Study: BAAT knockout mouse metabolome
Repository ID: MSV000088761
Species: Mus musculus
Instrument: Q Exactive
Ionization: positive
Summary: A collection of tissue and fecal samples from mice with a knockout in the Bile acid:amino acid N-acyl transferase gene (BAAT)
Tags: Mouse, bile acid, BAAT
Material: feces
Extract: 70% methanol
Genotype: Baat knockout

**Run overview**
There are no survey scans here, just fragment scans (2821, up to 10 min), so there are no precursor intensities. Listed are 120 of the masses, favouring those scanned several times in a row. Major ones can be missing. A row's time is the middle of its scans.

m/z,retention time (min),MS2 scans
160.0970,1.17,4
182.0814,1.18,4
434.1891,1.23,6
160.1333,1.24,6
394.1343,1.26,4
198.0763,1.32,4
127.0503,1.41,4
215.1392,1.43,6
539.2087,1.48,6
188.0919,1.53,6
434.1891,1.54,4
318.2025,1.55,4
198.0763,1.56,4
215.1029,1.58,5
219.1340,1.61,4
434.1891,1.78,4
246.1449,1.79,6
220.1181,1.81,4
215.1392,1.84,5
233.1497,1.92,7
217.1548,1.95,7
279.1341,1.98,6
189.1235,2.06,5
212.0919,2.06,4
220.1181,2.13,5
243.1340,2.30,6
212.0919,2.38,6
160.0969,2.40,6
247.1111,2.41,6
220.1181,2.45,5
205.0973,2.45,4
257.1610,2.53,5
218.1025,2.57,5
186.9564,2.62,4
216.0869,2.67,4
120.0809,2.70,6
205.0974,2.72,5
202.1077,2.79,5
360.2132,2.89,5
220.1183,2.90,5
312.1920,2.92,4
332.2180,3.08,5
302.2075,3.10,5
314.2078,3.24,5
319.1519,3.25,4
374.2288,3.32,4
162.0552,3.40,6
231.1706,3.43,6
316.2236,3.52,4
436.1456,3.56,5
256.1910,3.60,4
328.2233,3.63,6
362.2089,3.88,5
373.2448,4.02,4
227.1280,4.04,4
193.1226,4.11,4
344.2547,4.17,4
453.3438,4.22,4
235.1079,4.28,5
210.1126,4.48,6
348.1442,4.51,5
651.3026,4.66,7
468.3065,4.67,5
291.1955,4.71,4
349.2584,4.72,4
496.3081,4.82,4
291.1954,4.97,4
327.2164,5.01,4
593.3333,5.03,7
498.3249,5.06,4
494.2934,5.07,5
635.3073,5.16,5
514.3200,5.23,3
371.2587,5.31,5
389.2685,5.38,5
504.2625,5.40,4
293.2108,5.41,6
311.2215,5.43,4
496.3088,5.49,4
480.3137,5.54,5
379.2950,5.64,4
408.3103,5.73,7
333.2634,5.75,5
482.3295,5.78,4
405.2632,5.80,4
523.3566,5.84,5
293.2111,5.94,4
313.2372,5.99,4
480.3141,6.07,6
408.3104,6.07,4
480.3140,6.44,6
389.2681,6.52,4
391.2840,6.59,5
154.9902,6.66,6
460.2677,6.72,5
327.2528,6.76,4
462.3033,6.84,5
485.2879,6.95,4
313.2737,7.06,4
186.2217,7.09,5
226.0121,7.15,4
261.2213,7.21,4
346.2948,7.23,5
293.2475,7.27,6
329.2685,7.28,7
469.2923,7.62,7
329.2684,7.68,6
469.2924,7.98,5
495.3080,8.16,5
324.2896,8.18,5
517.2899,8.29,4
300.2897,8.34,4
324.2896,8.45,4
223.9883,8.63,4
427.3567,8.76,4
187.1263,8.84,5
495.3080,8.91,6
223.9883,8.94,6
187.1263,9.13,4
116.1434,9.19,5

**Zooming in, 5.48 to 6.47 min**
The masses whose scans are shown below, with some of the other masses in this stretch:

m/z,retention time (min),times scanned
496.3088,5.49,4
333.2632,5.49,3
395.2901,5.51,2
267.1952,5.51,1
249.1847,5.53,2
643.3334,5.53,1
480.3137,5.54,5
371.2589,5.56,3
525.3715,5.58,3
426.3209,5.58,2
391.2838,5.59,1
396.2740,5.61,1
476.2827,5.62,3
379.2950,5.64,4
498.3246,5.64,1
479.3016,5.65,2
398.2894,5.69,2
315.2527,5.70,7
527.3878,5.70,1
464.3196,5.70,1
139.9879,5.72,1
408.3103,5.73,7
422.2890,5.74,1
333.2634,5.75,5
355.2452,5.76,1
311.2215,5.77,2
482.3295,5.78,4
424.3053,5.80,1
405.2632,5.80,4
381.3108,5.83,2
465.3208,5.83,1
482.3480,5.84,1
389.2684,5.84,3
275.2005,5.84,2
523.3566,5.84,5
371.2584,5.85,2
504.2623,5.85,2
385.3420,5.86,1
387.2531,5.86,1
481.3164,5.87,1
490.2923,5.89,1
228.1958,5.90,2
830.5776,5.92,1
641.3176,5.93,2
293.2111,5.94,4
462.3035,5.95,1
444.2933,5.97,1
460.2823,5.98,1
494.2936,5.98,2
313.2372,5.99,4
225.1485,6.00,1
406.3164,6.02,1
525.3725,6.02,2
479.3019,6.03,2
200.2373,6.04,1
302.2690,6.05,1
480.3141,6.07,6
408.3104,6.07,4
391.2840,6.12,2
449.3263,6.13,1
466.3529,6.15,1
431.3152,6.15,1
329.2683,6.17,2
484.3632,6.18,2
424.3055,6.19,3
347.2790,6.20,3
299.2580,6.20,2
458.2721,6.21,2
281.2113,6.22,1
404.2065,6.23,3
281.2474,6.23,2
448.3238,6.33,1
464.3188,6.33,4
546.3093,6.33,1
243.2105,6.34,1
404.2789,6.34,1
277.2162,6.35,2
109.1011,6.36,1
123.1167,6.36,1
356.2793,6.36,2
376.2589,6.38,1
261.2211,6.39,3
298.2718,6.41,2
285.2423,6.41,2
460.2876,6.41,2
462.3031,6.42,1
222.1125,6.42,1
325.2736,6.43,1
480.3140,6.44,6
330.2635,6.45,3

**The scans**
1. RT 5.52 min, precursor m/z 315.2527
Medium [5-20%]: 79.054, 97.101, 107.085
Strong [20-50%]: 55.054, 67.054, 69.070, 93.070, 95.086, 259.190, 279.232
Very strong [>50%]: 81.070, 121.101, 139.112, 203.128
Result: Likely Dibutyl sebacate, CCCCOC(=O)CCCCCCCCC(=O)OCCCC (C18H34O4, [M+H]+). Estimated probability 0.88.
Assigned peaks: 55.054 = C4H7+; 67.054 = C5H7+; 69.070 = C5H9+; 79.054 = C6H7+; 81.070 = C6H9+; 93.070 = C7H9+; 95.086 = C7H11+; 97.101 = C7H13+; 107.085 = C8H11+; 121.101 = C9H13+; 139.112 = C9H15O+; 203.128 = C10H19O4+; 259.190 = C14H27O4+ (piece *OC(=O)CCCCCCCCC(=O)OCCCC); 279.232 = C18H31O2+
Possible structures for C18H34O4 [M+H]+ (probability): Dibutyl sebacate, CCCCOC(=O)CCCCCCCCC(=O)OCCCC (0.88); other (0.12)

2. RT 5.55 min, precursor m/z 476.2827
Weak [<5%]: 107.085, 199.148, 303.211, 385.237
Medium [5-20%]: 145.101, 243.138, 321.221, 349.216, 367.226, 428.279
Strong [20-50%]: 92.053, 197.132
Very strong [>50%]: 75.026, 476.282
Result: Ion C27H42NO4S+, likely [M+H]+ of C27H41NO4S; structure open. Estimated probability 0.89. Class: Steroids and steroid derivatives.
Assigned peaks: 75.026 = C3H7S+; 92.053 = C3H10NS+; 107.085 = C8H11+; 145.101 = C11H13+; 197.132 = C15H17+; 199.148 = C15H19+; 243.138 = C16H19O2+; 321.221 = C23H29O+; 349.216 = C24H29O2+; 367.226 = C24H31O3+; 385.237 = C24H33O4+; 428.279 = C26H38NO4+; 476.282 = C27H42NO4S+ precursor
Possible structures for C27H41NO4S [M+H]+ (probability): CSCCNC(=O)CCC(C)C1CCC2C3CC(=O)C4CC(=O)CCC4(C)C3CC(=O)C12C (in silico) (0.17); CSCCNC(=O)CCC(C)C1CCC2C3C(=O)CC4CC(=O)CCC4(C)C3CC(=O)C12C (in silico) (0.06); other (0.77)

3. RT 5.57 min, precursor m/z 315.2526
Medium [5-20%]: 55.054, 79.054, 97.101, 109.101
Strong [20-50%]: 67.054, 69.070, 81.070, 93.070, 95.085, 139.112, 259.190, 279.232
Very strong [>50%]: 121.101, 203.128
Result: Likely Dibutyl sebacate, CCCCOC(=O)CCCCCCCCC(=O)OCCCC (C18H34O4, [M+H]+). Estimated probability 0.89.
Assigned peaks: 55.054 = C4H7+; 67.054 = C5H7+; 69.070 = C5H9+; 79.054 = C6H7+; 81.070 = C6H9+; 93.070 = C7H9+; 95.085 = C7H11+; 97.101 = C7H13+; 109.101 = C8H13+; 121.101 = C9H13+; 139.112 = C9H15O+; 203.128 = C10H19O4+; 259.190 = C14H27O4+ (piece *OC(=O)CCCCCCCCC(=O)OCCCC); 279.232 = C18H31O2+
Possible structures for C18H34O4 [M+H]+ (probability): Dibutyl sebacate, CCCCOC(=O)CCCCCCCCC(=O)OCCCC (0.89); other (0.11)

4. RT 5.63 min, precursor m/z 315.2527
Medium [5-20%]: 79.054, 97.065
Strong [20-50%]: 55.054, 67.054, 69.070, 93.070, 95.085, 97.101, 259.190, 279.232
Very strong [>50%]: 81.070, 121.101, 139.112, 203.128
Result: Likely Dibutyl sebacate, CCCCOC(=O)CCCCCCCCC(=O)OCCCC (C18H34O4, [M+H]+). Estimated probability 0.85. Class: Fatty Acyls.
Assigned peaks: 55.054 = C4H7+; 67.054 = C5H7+; 69.070 = C5H9+; 79.054 = C6H7+; 81.070 = C6H9+; 93.070 = C7H9+; 95.085 = C7H11+; 97.065 = C6H9O+; 97.101 = C7H13+; 121.101 = C9H13+; 139.112 = C9H15O+; 203.128 = C10H19O4+; 259.190 = C14H27O4+ (piece *OC(=O)CCCCCCCCC(=O)OCCCC); 279.232 = C18H31O2+
Possible structures for C18H34O4 [M+H]+ (probability): Dibutyl sebacate, CCCCOC(=O)CCCCCCCCC(=O)OCCCC (0.85); other (0.15)

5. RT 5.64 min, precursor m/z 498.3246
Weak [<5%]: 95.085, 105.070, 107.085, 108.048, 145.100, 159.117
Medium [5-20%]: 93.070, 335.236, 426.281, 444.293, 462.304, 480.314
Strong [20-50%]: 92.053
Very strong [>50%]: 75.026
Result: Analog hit: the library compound | CSCCNC1CCC2(C)C(C1)CC(O)C1C2CC(O)C2(C)C(C(C)CCC(=O)O)CCC12 | [M+H]+ | delta +15.9949 | +O. So [M+H]+ of C27H47NO5S. Likely change: an extra oxygen (hydroxylated or oxidized form). The scaffold is a hypothesis.
Assigned peaks: 75.026 = C3H7S+; 92.053 = C3H10NS+; 93.070 = C7H9+; 95.085 = C7H11+; 105.070 = C8H9+; 107.085 = C8H11+; 108.048 = C3H10NOS+; 145.100 = C11H13+; 159.117 = C12H15+; 335.236 = C24H31O+; 462.304 = C27H44NO3S+; 480.314 = C27H46NO4S+

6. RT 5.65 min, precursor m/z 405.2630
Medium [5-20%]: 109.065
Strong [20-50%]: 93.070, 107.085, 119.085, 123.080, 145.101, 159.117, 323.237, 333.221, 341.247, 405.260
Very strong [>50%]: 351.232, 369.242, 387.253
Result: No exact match. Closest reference: Dehydrocholic acid, CC(CCC(=O)O)C1CCC2C3C(=O)CC4CC(=O)CCC4(C)C3CC(=O)C12C ([M+H]+ 403.2479), shifted by +2.0157 (+H2). Likely C24H36O5, observed as [M+H]+. The link is tentative.
Assigned peaks: 93.070 = C7H9+; 107.085 = C8H11+; 109.065 = C7H9O+; 119.085 = C9H11+; 123.080 = C8H11O+; 145.101 = C11H13+; 159.117 = C12H15+; 323.237 = C23H31O+; 333.221 = C24H29O+; 341.247 = C23H33O2+; 351.232 = C24H31O2+; 369.242 = C24H33O3+; 387.253 = C24H35O4+; 405.260 = C24H37O5+ precursor

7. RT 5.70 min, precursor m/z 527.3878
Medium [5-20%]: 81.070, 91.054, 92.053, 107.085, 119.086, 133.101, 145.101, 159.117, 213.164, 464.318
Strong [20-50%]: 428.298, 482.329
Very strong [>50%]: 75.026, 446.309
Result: Ion C29H55N2O4S+, likely [M+NH4]+ of C29H51NO4S; structure open. Estimated probability 0.72. Class: Steroids and steroid derivatives.
Assigned peaks: 75.026 = C3H7S+; 81.070 = C6H9+; 91.054 = C7H7+; 92.053 = C3H10NS+; 107.085 = C8H11+; 119.086 = C9H11+; 133.101 = C10H13+; 145.101 = C11H13+; 159.117 = C12H15+; 213.164 = C16H21+; 428.298 = C27H42NOS+; 446.309 = C27H44NO2S+; 464.318 = C27H46NO3S+; 482.329 = C27H48NO4S+

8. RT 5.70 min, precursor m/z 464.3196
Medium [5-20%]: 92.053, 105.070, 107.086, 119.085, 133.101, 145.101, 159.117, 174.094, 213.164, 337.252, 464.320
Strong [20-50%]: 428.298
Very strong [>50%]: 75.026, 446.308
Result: [M+H-H2O]+ of C27H47NO4S; best candidate, uncertain: CSCCNC(=O)CCC(C)C1CCC2C3C(O)CC4CC(O)CCC4(C)C3CC(O)C12C. Estimated probability 0.59.
Assigned peaks: 75.026 = C3H7S+; 92.053 = C3H10NS+; 105.070 = C8H9+; 107.086 = C8H11+; 119.085 = C9H11+; 133.101 = C10H13+; 145.101 = C11H13+; 159.117 = C12H15+; 174.094 = C8H16NOS+; 213.164 = C16H21+; 337.252 = C24H33O+; 428.298 = C27H42NOS+; 446.308 = C27H44NO2S+; 464.320 = C27H46NO3S+ precursor
Possible structures for C27H47NO4S [M+H-H2O]+ (probability): CSCCNC(=O)CCC(C)C1CCC2C3C(O)CC4CC(O)CCC4(C)C3CC(O)C12C (0.59); CSCCNC(=O)CCC(C)C1CCC2C3C(O)C(O)C4CC(O)CCC4(C)C3CCC12C (0.09); other (0.32)

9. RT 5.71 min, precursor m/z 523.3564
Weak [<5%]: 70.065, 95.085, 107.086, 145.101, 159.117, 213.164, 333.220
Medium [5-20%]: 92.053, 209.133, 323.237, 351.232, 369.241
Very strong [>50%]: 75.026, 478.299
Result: Composition C29H51N2O4S+; not identified further. Another ion of the same compound would help confirm this. Estimated probability 0.91.
Assigned peaks: 75.026 = C3H7S+; 92.053 = C3H10NS+; 95.085 = C7H11+; 145.101 = C11H13+; 213.164 = C16H21+; 323.237 = C15H35N2O3S+; 351.232 = C16H35N2O4S+; 478.299 = C27H44NO4S+

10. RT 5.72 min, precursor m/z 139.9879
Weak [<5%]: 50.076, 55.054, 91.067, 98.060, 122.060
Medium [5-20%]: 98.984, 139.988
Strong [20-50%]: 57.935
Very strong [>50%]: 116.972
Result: Likely inorganic or metal-containing ion. Estimated probability 0.80.

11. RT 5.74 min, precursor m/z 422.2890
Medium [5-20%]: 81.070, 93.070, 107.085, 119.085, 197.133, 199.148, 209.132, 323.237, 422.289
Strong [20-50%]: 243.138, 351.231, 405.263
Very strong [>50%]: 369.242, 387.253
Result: Comes out with scan 6, and together they fit one molecule, C24H36O5, as [M+H]+ there and [M+NH4]+ here. Tentatively 3a-7,12-diketo-cholanic-acid, CC(CCC(=O)O)C1CCC2C3C(=O)CC4CC(O)CCC4(C)C3CC(=O)C12C or a related isomer (C24H36O5, [M+NH4]+). Estimated probability 0.69.
Assigned peaks: 81.070 = C6H9+; 93.070 = C7H9+; 107.085 = C8H11+; 119.085 = C9H11+; 197.133 = C15H17+; 199.148 = C15H19+; 209.132 = C16H17+; 323.237 = C23H31O+; 351.231 = C24H31O2+; 369.242 = C24H33O3+; 387.253 = C24H35O4+; 405.263 = C24H37O5+; 422.289 = C24H40NO5+ precursor
Possible structures for C24H36O5 [M+NH4]+ (probability): 3a-7,12-diketo-cholanic-acid, CC(CCC(=O)O)C1CCC2C3C(=O)CC4CC(O)CCC4(C)C3CC(=O)C12C (0.47); other (0.53)

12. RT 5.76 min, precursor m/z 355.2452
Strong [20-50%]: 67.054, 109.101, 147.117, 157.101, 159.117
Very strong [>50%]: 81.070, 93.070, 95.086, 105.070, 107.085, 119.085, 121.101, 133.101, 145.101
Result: Formula candidates: C24H35S+ 0.17; C18H36NaO5+ 0.13. Low-mass fragments fit 159.117 C12H15+, 157.101 C12H13+, 147.117 C11H15+, 145.101 C11H13+, 133.101 C10H13+, 121.101 C9H13+, 119.085 C9H11+, 109.101 C8H13+, 107.085 C8H11+, 105.070 C8H9+, 95.086 C7H11+, 93.070 C7H9+, 81.070 C6H9+, 67.054 C5H7+.

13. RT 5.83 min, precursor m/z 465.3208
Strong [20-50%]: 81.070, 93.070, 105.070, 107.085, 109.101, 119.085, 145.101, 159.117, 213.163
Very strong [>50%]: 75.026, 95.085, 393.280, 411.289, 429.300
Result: Composition C27H45O6+; not identified further. Estimated probability 0.92. Class: Steroids and steroid derivatives.
Assigned peaks: 81.070 = C6H9+; 93.070 = C7H9+; 95.085 = C7H11+; 105.070 = C8H9+; 107.085 = C8H11+; 109.101 = C8H13+; 119.085 = C9H11+; 145.101 = C11H13+; 159.117 = C12H15+; 213.163 = C16H21+; 393.280 = C27H37O2+; 411.289 = C27H39O3+; 429.300 = C27H41O4+

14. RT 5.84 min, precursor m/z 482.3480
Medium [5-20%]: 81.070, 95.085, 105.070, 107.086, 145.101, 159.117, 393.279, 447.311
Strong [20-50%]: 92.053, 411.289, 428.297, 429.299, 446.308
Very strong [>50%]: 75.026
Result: Ion C27H48NO6+, likely [M+NH4]+ of C27H44O6; structure open. Estimated probability 0.91. Class: Steroids and steroid derivatives. This scan alone may not settle the call.
Assigned peaks: 81.070 = C6H9+; 95.085 = C7H11+; 105.070 = C8H9+; 107.086 = C8H11+; 145.101 = C11H13+; 159.117 = C12H15+; 393.279 = C27H37O2+; 411.289 = C27H39O3+; 429.299 = C27H41O4+

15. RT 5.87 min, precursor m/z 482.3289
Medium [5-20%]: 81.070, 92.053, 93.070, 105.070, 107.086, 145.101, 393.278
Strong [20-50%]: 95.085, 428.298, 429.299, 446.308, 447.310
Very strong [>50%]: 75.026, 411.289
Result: Ion C27H48NO4S+, likely [M+H]+ of C27H47NO4S; structure open. This scan alone may not settle the call. Estimated probability 0.92.
Assigned peaks: 75.026 = C3H7S+; 81.070 = C6H9+; 92.053 = C3H10NS+; 93.070 = C7H9+; 95.085 = C7H11+; 105.070 = C8H9+; 107.086 = C8H11+; 145.101 = C11H13+; 428.298 = C27H42NOS+; 446.308 = C27H44NO2S+
Possible structures for C27H47NO4S [M+H]+ (probability): CSCCNC(=O)CCC(C)C1CCC2C3C(O)CC4CC(O)CCC4(C)C3CC(O)C12C (0.40); CSCCNC(=O)CCC(C)C1CCC2C3C(O)C(O)C4CC(O)CCC4(C)C3CCC12C (0.12); other (0.48)

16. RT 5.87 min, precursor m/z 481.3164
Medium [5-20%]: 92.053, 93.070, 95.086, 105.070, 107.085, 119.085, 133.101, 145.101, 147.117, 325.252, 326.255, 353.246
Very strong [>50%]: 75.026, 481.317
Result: Best ion formula, uncertain: C27H46NO4S+. What was isolated is the M+1 isotope of that ion. Estimated probability 0.57.

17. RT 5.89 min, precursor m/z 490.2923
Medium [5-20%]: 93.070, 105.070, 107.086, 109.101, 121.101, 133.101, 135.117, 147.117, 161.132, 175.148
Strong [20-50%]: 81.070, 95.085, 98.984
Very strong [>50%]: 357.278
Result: Best ion formula, uncertain: C24H45NO7P+. Estimated probability 0.58.
Assigned peaks: 81.070 = C6H9+; 93.070 = C7H9+; 95.085 = C7H11+; 98.984 = H4O4P+; 105.070 = C8H9+; 107.086 = C8H11+; 109.101 = C8H13+; 121.101 = C9H13+; 133.101 = C10H13+; 135.117 = C10H15+; 147.117 = C11H15+; 161.132 = C12H17+; 175.148 = C13H19+

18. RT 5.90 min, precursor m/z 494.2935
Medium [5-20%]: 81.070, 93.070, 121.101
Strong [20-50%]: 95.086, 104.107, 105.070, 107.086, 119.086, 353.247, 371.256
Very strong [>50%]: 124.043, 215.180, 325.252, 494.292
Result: Ion C27H44NO5S+, likely [M+H]+ of C27H43NO5S; structure open. Estimated probability 0.76.
Assigned peaks: 81.070 = C6H9+; 93.070 = C7H9+; 95.086 = C7H11+; 104.107 = C5H14NO+; 105.070 = C8H9+; 107.086 = C8H11+; 119.086 = C9H11+; 121.101 = C9H13+; 124.043 = C3H10NO2S+; 215.180 = C16H23+; 325.252 = C23H33O+; 353.247 = C24H33O2+; 494.292 = C27H44NO5S+ precursor
Possible structures for C27H43NO5S [M+H]+ (probability): CC(CCC(=O)NCCS(C)(=O)=O)C1CCC2C3CCC4CC(=O)CCC4(C)C3CC(=O)C12C (in silico) (0.12); CC(CCC(=O)NCCS(C)(=O)=O)C1CCC2C3C(=O)CC4CC(=O)CCC4(C)C3CCC12C (0.08); other (0.80)

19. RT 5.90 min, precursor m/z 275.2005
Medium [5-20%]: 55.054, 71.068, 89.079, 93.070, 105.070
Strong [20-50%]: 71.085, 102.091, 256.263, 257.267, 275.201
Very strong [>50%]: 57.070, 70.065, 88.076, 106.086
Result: Low-mass fragments fit 105.070 C8H9+, 93.070 C7H9+, 71.085 C5H11+, 70.065 C4H8N+, 57.070 C4H9+, 55.054 C4H7+.

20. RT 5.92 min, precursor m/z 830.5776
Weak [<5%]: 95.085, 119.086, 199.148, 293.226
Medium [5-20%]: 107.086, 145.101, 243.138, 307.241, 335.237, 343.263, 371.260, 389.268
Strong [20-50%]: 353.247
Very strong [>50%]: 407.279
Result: Tentatively 3-Dehydrocholic acid, CC(CCC(=O)O)C1CCC2C3C(O)CC4CC(=O)CCC4(C)C3CC(O)C12C or a related isomer (C24H38O5, [2M+NH4]+). Another ion of the same compound would help confirm this. Estimated probability 0.52.
Assigned peaks: 95.085 = C7H11+; 107.086 = C8H11+; 119.086 = C9H11+; 145.101 = C11H13+; 199.148 = C15H19+; 243.138 = C16H19O2+; 293.226 = C22H29+; 307.241 = C23H31+; 335.237 = C24H31O+; 343.263 = C23H35O2+; 353.247 = C24H33O2+; 371.260 = C27H33N+•; 389.268 = C24H37O4+; 407.279 = C24H39O5+

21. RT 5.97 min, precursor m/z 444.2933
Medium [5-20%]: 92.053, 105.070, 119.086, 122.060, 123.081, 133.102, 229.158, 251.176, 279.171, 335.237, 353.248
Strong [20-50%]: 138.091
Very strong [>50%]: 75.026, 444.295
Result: [M+H-2H2O]+ of C27H45NO4S; best candidate, uncertain: CSCCNC(=O)CCC(C)C1CCC2C3C(=O)CC4CC(O)CCC4(C)C3CC(O)C12C. Estimated probability 0.54.
Assigned peaks: 75.026 = C3H7S+; 92.053 = C3H10NS+; 105.070 = C8H9+; 119.086 = C9H11+; 122.060 = C7H8NO+; 123.081 = C8H11O+; 133.102 = C10H13+; 138.091 = C8H12NO+; 335.237 = C24H31O+; 353.248 = C24H33O2+; 444.295 = C27H42NO2S+ precursor

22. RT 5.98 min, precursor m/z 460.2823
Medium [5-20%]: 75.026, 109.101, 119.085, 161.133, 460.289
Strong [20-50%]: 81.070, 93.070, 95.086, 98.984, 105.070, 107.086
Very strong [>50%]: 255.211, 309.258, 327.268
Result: Formula candidates: C23H43NO6P+ 0.37. Low-mass fragments fit 161.133 C12H17+, 119.085 C9H11+, 109.101 C8H13+, 107.086 C8H11+, 105.070 C8H9+, 95.086 C7H11+, 93.070 C7H9+, 81.070 C6H9+.

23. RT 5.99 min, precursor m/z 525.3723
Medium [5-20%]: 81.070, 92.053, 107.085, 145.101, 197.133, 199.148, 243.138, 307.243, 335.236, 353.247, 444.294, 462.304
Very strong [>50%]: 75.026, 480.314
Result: Formula candidates: C29H53N2O4S+ 0.70. Assuming C29H53N2O4S+: fragment formulas: 480.314 C27H46NO4S+, 462.304 C27H44NO3S+, 444.294 C27H42NO2S+, 353.247 C16H37N2O4S+, 335.236 C16H35N2O3S+, 243.138 C16H19O2+, 199.148 C15H19+, 197.133 C15H17+, 145.101 C11H13+, 107.085 C8H11+, 92.053 C3H10NS+, 81.070 C6H9+, 75.026 C3H7S+. Losses from the precursor: C2H7N to 480.314.

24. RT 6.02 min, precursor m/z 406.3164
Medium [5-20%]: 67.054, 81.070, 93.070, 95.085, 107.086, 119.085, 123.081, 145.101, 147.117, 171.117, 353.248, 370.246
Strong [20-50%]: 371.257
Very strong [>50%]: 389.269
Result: Low-mass fragments fit 171.117 C13H15+, 147.117 C11H15+, 145.101 C11H13+, 123.081 C8H11O+, 119.085 C9H11+, 107.086 C8H11+, 95.085 C7H11+, 93.070 C7H9+, 81.070 C6H9+, 67.054 C5H7+.

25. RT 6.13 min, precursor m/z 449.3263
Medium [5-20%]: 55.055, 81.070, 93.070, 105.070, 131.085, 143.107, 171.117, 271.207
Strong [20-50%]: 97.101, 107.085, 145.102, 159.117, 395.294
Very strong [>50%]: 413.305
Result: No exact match. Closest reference: cholic acid, CC(CCC(=O)O)C1CCC2C3C(O)CC4CC(O)CCC4(C)C3CC(O)C12C ([M+H-H2O]+ 391.2843), shifted by +58.0419 (+C3H6O). Ion formula C27H45O5+. The link is tentative.
Assigned peaks: 55.055 = C4H7+; 81.070 = C6H9+; 93.070 = C7H9+; 105.070 = C8H9+; 107.085 = C8H11+; 131.085 = C10H11+; 145.102 = C11H13+; 159.117 = C12H15+; 171.117 = C13H15+; 271.207 = C19H27O+; 395.294 = C27H39O2+; 413.305 = C27H41O3+

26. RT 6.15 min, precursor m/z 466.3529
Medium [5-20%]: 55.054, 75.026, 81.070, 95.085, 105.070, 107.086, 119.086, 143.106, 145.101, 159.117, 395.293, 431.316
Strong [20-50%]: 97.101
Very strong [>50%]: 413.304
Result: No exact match. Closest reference: 3-Dehydrocholic acid, CC(CCC(=O)O)C1CCC2C3C(O)CC4CC(=O)CCC4(C)C3CC(O)C12C ([M+NH4]+ 424.3057), shifted by +42.0470 (+C3H6). So [M+NH4]+ of C27H44O5. The scaffold is a hypothesis.
Assigned peaks: 55.054 = C4H7+; 81.070 = C6H9+; 95.085 = C7H11+; 97.101 = C7H13+; 105.070 = C8H9+; 107.086 = C8H11+; 119.086 = C9H11+; 145.101 = C11H13+; 159.117 = C12H15+; 413.304 = C27H41O3+

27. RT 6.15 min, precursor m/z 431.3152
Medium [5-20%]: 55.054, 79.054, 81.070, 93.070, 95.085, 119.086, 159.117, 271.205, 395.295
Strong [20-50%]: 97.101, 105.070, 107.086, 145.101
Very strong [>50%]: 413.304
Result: Appears at about the same time as scan 26, and the two masses fit one molecule, C27H44O5, as [M+NH4]+ there and [M+H-H2O]+ here. The ion is then C27H43O4+.
Assigned peaks: 55.054 = C4H7+; 79.054 = C6H7+; 81.070 = C6H9+; 93.070 = C7H9+; 95.085 = C7H11+; 105.070 = C8H9+; 107.086 = C8H11+; 119.086 = C9H11+; 145.101 = C11H13+; 159.117 = C12H15+; 271.205 = C19H27O+; 395.295 = C27H39O2+; 413.304 = C27H41O3+

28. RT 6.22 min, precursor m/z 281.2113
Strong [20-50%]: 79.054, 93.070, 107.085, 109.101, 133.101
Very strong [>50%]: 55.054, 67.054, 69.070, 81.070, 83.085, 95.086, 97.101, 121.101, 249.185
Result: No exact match. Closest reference: FA 18:2;O ([M+H-H2O]+ 279.2319), shifted by +1.9793 (+O -CH2). That gives C17H29O3+. The formula is firmer than the structure.
Assigned peaks: 55.054 = C4H7+; 67.054 = C5H7+; 69.070 = C5H9+; 79.054 = C6H7+; 81.070 = C6H9+; 83.085 = C6H11+; 93.070 = C7H9+; 95.086 = C7H11+; 97.101 = C7H13+; 107.085 = C8H11+; 109.101 = C8H13+; 121.101 = C9H13+; 133.101 = C10H13+

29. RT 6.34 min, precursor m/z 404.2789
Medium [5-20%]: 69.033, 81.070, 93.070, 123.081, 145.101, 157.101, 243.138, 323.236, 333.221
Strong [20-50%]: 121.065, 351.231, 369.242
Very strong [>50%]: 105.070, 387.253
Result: Ion C24H38NO4+, likely [M+NH4]+ of C24H34O4; structure open. Estimated probability 0.92.
Assigned peaks: 69.033 = C4H5O+; 81.070 = C6H9+; 93.070 = C7H9+; 105.070 = C8H9+; 121.065 = C8H9O+; 123.081 = C8H11O+; 145.101 = C11H13+; 157.101 = C12H13+; 243.138 = C16H19O2+; 323.236 = C23H31O+; 333.221 = C24H29O+; 351.231 = C24H31O2+; 369.242 = C24H33O3+; 387.253 = C24H35O4+
Possible structures for C24H34O4 [M+NH4]+ (probability): 3,12-Dioxo-5beta-chol-14-en-24-oic Acid, CC(CCC(=O)O)C1CC=C2C3CCC4CC(=O)CCC4(C)C3CC(=O)C21C (0.37); CC12CCC3(CO3)CC1CCC1C2CCC2(C)C(C3=CC(=O)OC3)CCC12O (0.06); Bufalin, CC12CCC(O)CC1CCC1C2CCC2(C)C(c3ccc(=O)oc3)CCC12O (0.04); other (0.53)

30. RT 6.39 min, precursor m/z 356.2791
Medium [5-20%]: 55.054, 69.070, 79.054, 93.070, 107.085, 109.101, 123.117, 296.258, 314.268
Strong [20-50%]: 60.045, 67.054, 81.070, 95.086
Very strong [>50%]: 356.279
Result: Composition C20H38NO4+; not identified further. Estimated probability 1.00.
Assigned peaks: 55.054 = C4H7+; 60.045 = C2H6NO+; 67.054 = C5H7+; 69.070 = C5H9+; 79.054 = C6H7+; 81.070 = C6H9+; 93.070 = C7H9+; 95.086 = C7H11+; 107.085 = C8H11+; 109.101 = C8H13+; 123.117 = C9H15+; 296.258 = C18H34NO2+; 314.268 = C18H36NO3+; 356.279 = C20H38NO4+ precursor

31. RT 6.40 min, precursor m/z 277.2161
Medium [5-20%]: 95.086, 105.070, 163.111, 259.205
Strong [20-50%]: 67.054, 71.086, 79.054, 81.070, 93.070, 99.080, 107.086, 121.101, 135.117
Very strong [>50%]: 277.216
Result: Composition C18H29O2+; not identified further. Estimated probability 1.00.
Assigned peaks: 67.054 = C5H7+; 71.086 = C5H11+; 79.054 = C6H7+; 81.070 = C6H9+; 93.070 = C7H9+; 95.086 = C7H11+; 99.080 = C6H11O+; 105.070 = C8H9+; 107.086 = C8H11+; 121.101 = C9H13+; 135.117 = C10H15+; 163.111 = C11H15O+; 259.205 = C18H27O+; 277.216 = C18H29O2+ precursor

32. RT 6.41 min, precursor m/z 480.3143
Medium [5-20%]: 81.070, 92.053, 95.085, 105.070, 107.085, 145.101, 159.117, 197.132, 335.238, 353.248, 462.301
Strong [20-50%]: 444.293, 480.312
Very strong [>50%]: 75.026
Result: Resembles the [M+H]+ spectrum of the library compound (CSCCNC1CCC2(C)C(C1)CC(O)C1C2CC(O)C2(C)C(C(C)CCC(=O)O)CCC12, m/z 482.3299); the precursor differs by -H2. Formula C27H45NO4S, [M+H]+. Reads as two fewer hydrogens (one more ring or double bond). The scaffold is a hypothesis.
Assigned peaks: 75.026 = C3H7S+; 81.070 = C6H9+; 92.053 = C3H10NS+; 95.085 = C7H11+; 105.070 = C8H9+; 107.085 = C8H11+; 145.101 = C11H13+; 159.117 = C12H15+; 197.132 = C15H17+; 335.238 = C24H31O+; 353.248 = C24H33O2+; 444.293 = C27H42NO2S+; 480.312 = C27H46NO4S+ precursor

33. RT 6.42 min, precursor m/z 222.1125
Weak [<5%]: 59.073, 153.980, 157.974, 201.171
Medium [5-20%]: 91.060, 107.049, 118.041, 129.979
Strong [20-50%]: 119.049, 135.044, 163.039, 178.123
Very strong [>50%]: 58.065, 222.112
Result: Composition C12H16NO3+; not identified further. Estimated probability 1.00.
Assigned peaks: 58.065 = C3H8N+; 107.049 = C7H7O+; 118.041 = C8H6O+•; 119.049 = C8H7O+; 135.044 = C8H7O2+; 163.039 = C9H7O3+; 178.123 = C11H16NO+; 222.112 = C12H16NO3+ precursor

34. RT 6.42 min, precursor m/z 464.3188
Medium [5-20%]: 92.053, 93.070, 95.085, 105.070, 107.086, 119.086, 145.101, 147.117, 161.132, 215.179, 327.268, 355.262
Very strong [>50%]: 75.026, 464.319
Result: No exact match. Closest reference: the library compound, CSCCNC1CCC2(C)C(C1)CC(O)C1C2CC(O)C2(C)C(C(C)CCC(=O)O)CCC12 ([M+H]+ 482.3299), shifted by -18.0106 (-H2O). That gives C27H46NO3S+. Suggests water lost: an anhydro form, or an in-source dehydration ion of the same compound. The formula is firmer than the structure.
Assigned peaks: 75.026 = C3H7S+; 92.053 = C3H10NS+; 93.070 = C7H9+; 95.085 = C7H11+; 105.070 = C8H9+; 107.086 = C8H11+; 119.086 = C9H11+; 145.101 = C11H13+; 147.117 = C11H15+; 161.132 = C12H17+; 355.262 = C24H35O2+; 464.319 = C27H46NO3S+ precursor

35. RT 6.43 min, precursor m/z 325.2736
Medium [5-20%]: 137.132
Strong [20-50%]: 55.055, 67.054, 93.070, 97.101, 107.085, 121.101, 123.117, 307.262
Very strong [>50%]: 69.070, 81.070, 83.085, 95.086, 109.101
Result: Level 3: related to the [M+H-H2O]+ ion of 8-hydroxy-8-(3-octyloxiran-2-yl)octanoic acid, CCCCCCCCC1OC1C(O)CCCCCCC(=O)O, with +C2H4 (+28.0313 Da). That gives C20H37O3+. Suggests C2H4 more (chain two carbons longer, or two methyls). The link is tentative.
Assigned peaks: 55.055 = C4H7+; 67.054 = C5H7+; 69.070 = C5H9+; 81.070 = C6H9+; 83.085 = C6H11+; 93.070 = C7H9+; 95.086 = C7H11+; 97.101 = C7H13+; 107.085 = C8H11+; 109.101 = C8H13+; 121.101 = C9H13+; 123.117 = C9H15+; 137.132 = C10H17+; 307.262 = C20H35O2+

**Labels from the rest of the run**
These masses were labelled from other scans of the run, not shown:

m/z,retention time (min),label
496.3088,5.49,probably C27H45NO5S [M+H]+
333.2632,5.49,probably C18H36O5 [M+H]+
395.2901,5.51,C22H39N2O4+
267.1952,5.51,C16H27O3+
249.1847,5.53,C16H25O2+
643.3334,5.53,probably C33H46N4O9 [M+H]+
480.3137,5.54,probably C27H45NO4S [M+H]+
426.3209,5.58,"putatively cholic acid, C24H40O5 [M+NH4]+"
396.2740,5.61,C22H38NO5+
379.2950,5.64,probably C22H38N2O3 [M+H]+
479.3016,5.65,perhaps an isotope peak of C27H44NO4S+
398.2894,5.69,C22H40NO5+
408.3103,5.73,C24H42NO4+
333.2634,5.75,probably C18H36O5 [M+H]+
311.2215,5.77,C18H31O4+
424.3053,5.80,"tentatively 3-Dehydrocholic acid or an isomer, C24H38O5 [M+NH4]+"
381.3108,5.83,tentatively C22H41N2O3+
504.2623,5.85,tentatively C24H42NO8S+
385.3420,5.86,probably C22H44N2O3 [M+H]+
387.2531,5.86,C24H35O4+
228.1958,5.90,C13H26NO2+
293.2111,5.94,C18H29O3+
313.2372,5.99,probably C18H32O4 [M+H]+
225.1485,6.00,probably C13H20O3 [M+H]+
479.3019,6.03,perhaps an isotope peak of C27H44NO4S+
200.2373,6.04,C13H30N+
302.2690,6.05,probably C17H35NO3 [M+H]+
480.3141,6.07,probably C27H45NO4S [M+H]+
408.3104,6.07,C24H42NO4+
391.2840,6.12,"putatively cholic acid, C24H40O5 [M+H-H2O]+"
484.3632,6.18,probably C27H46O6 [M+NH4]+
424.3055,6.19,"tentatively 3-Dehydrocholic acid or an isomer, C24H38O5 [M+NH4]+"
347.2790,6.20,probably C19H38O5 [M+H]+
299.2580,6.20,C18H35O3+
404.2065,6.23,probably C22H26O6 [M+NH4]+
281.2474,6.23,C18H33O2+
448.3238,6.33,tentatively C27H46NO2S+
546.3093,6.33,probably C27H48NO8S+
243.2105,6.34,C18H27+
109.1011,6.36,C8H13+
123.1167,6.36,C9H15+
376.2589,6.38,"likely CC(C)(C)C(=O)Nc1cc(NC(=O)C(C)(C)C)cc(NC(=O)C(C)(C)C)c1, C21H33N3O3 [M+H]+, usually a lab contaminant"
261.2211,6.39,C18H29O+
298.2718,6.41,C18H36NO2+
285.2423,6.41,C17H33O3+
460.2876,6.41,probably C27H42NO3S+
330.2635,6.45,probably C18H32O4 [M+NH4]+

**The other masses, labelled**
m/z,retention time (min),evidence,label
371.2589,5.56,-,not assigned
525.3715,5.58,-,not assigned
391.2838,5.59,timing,probably [M+H-H2O]+ of the molecule that gives 426.3209 (putatively cholic acid)
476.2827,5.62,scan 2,probably C27H41NO4S [M+H]+
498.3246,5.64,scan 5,probably C27H47NO5S [M+H]+
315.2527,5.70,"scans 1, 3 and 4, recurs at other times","likely Dibutyl sebacate, C18H34O4 [M+H]+, usually a lab contaminant (perhaps background, or a peak's tail)"
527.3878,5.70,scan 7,probably C29H51NO4S [M+NH4]+
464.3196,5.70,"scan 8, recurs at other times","tentatively CSCCNC(=O)CCC(C)C1CCC2C3C(O)CC4CC(O)CCC4(C)C3CC(O)C12C, C27H47NO4S [M+H-H2O]+ (perhaps background, or a peak's tail)"
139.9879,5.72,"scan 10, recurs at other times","probably an inorganic or metal-containing ion (perhaps background, or a peak's tail)"
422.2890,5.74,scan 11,"tentatively 3a-7,12-diketo-cholanic-acid or an isomer, C24H36O5 [M+NH4]+"
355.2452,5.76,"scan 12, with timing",probably [M+Na]+ of the molecule that gives 333.2634 (C18H36O5)
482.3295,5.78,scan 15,probably C27H47NO4S [M+H]+
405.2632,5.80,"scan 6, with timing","probably [M+H]+ of the molecule that gives 422.2890 (tentatively 3a-7,12-diketo-cholanic-acid or an isomer)"
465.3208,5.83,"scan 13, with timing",probably [M+H]+ of the molecule that gives 482.3480 (C27H44O6)
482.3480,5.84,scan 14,probably C27H44O6 [M+NH4]+
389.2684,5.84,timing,probably [M+H-H2O]+ of the molecule that gives 424.3053 (tentatively 3-Dehydrocholic acid or an isomer)
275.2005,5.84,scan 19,not assigned
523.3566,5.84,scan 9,probably C29H51N2O4S+
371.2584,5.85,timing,probably [M+H-2H2O]+ of the molecule that gives 424.3053 (tentatively 3-Dehydrocholic acid or an isomer)
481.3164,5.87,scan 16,perhaps an isotope peak of C27H46NO4S+
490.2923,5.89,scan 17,tentatively C24H45NO7P+
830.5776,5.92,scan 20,"tentatively 3-Dehydrocholic acid or an isomer, C24H38O5 [2M+NH4]+"
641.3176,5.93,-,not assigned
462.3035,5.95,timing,probably [M+H-H2O]+ of the molecule that gives 444.2933 (C27H45NO4S)
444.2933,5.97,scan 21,"tentatively CSCCNC(=O)CCC(C)C1CCC2C3C(=O)CC4CC(O)CCC4(C)C3CC(O)C12C, C27H45NO4S [M+H-2H2O]+"
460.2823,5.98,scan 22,not assigned
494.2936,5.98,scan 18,probably C27H43NO5S [M+H]+
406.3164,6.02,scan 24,not assigned
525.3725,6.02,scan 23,not assigned
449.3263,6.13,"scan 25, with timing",probably [M+H-H2O]+ of the molecule that gives 484.3632 (C27H46O6)
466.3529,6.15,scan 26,probably C27H44O5 [M+NH4]+
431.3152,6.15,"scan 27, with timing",probably [M+H-2H2O]+ of the molecule that gives 484.3632 (C27H46O6)
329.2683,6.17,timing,probably [M+H-H2O]+ of the molecule that gives 347.2790 (C19H38O5)
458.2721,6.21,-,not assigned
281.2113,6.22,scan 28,C17H29O3+
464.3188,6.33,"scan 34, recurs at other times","C27H46NO3S+ (perhaps background, or a peak's tail)"
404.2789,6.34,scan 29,probably C24H34O4 [M+NH4]+
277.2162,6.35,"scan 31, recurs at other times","C18H29O2+ (perhaps background, or a peak's tail)"
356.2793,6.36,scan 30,C20H38NO4+
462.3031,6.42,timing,probably [M+H-H2O]+ of the molecule that gives 480.3140 (C27H45NO4S)
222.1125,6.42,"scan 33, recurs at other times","C12H16NO3+ (perhaps background, or a peak's tail)"
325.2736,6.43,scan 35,C20H37O3+
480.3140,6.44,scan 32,probably C27H45NO4S [M+H]+

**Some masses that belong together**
- At 5.58 min, 2 masses probably come from one molecule, putatively cholic acid (C24H40O5): 426.3209 [M+NH4]+ and 391.2838 [M+H-H2O]+.
- At 5.74 min, 2 masses probably come from one molecule, tentatively 3a-7,12-diketo-cholanic-acid or an isomer (C24H36O5): 422.2890 [M+NH4]+ and 405.2632 [M+H]+.
- At 5.75 min, 2 masses probably come from one molecule, C18H36O5: 333.2634 [M+H]+ and 355.2452 [M+Na]+.
- At 5.80 min, 3 masses probably come from one molecule, tentatively 3-Dehydrocholic acid or an isomer (C24H38O5): 424.3053 [M+NH4]+, 389.2684 [M+H-H2O]+ and 371.2584 [M+H-2H2O]+.
- At 5.84 min, 2 masses probably come from one molecule, C27H44O6: 482.3480 [M+NH4]+ and 465.3208 [M+H]+.
- At 5.97 min, 2 masses probably come from one molecule, tentatively CSCCNC(=O)CCC(C)C1CCC2C3C(=O)CC4CC(O)CCC4(C)C3CC(O)C12C (C27H45NO4S): 444.2933 [M+H-2H2O]+ and 462.3035 [M+H-H2O]+.
- At 6.18 min, 3 masses probably come from one molecule, C27H46O6: 484.3632 [M+NH4]+, 449.3263 [M+H-H2O]+ and 431.3152 [M+H-2H2O]+.
- At 6.20 min, 2 masses probably come from one molecule, C19H38O5: 347.2790 [M+H]+ and 329.2683 [M+H-H2O]+.
- At 6.44 min, 2 masses probably come from one molecule, C27H45NO4S: 480.3140 [M+H]+ and 462.3031 [M+H-H2O]+.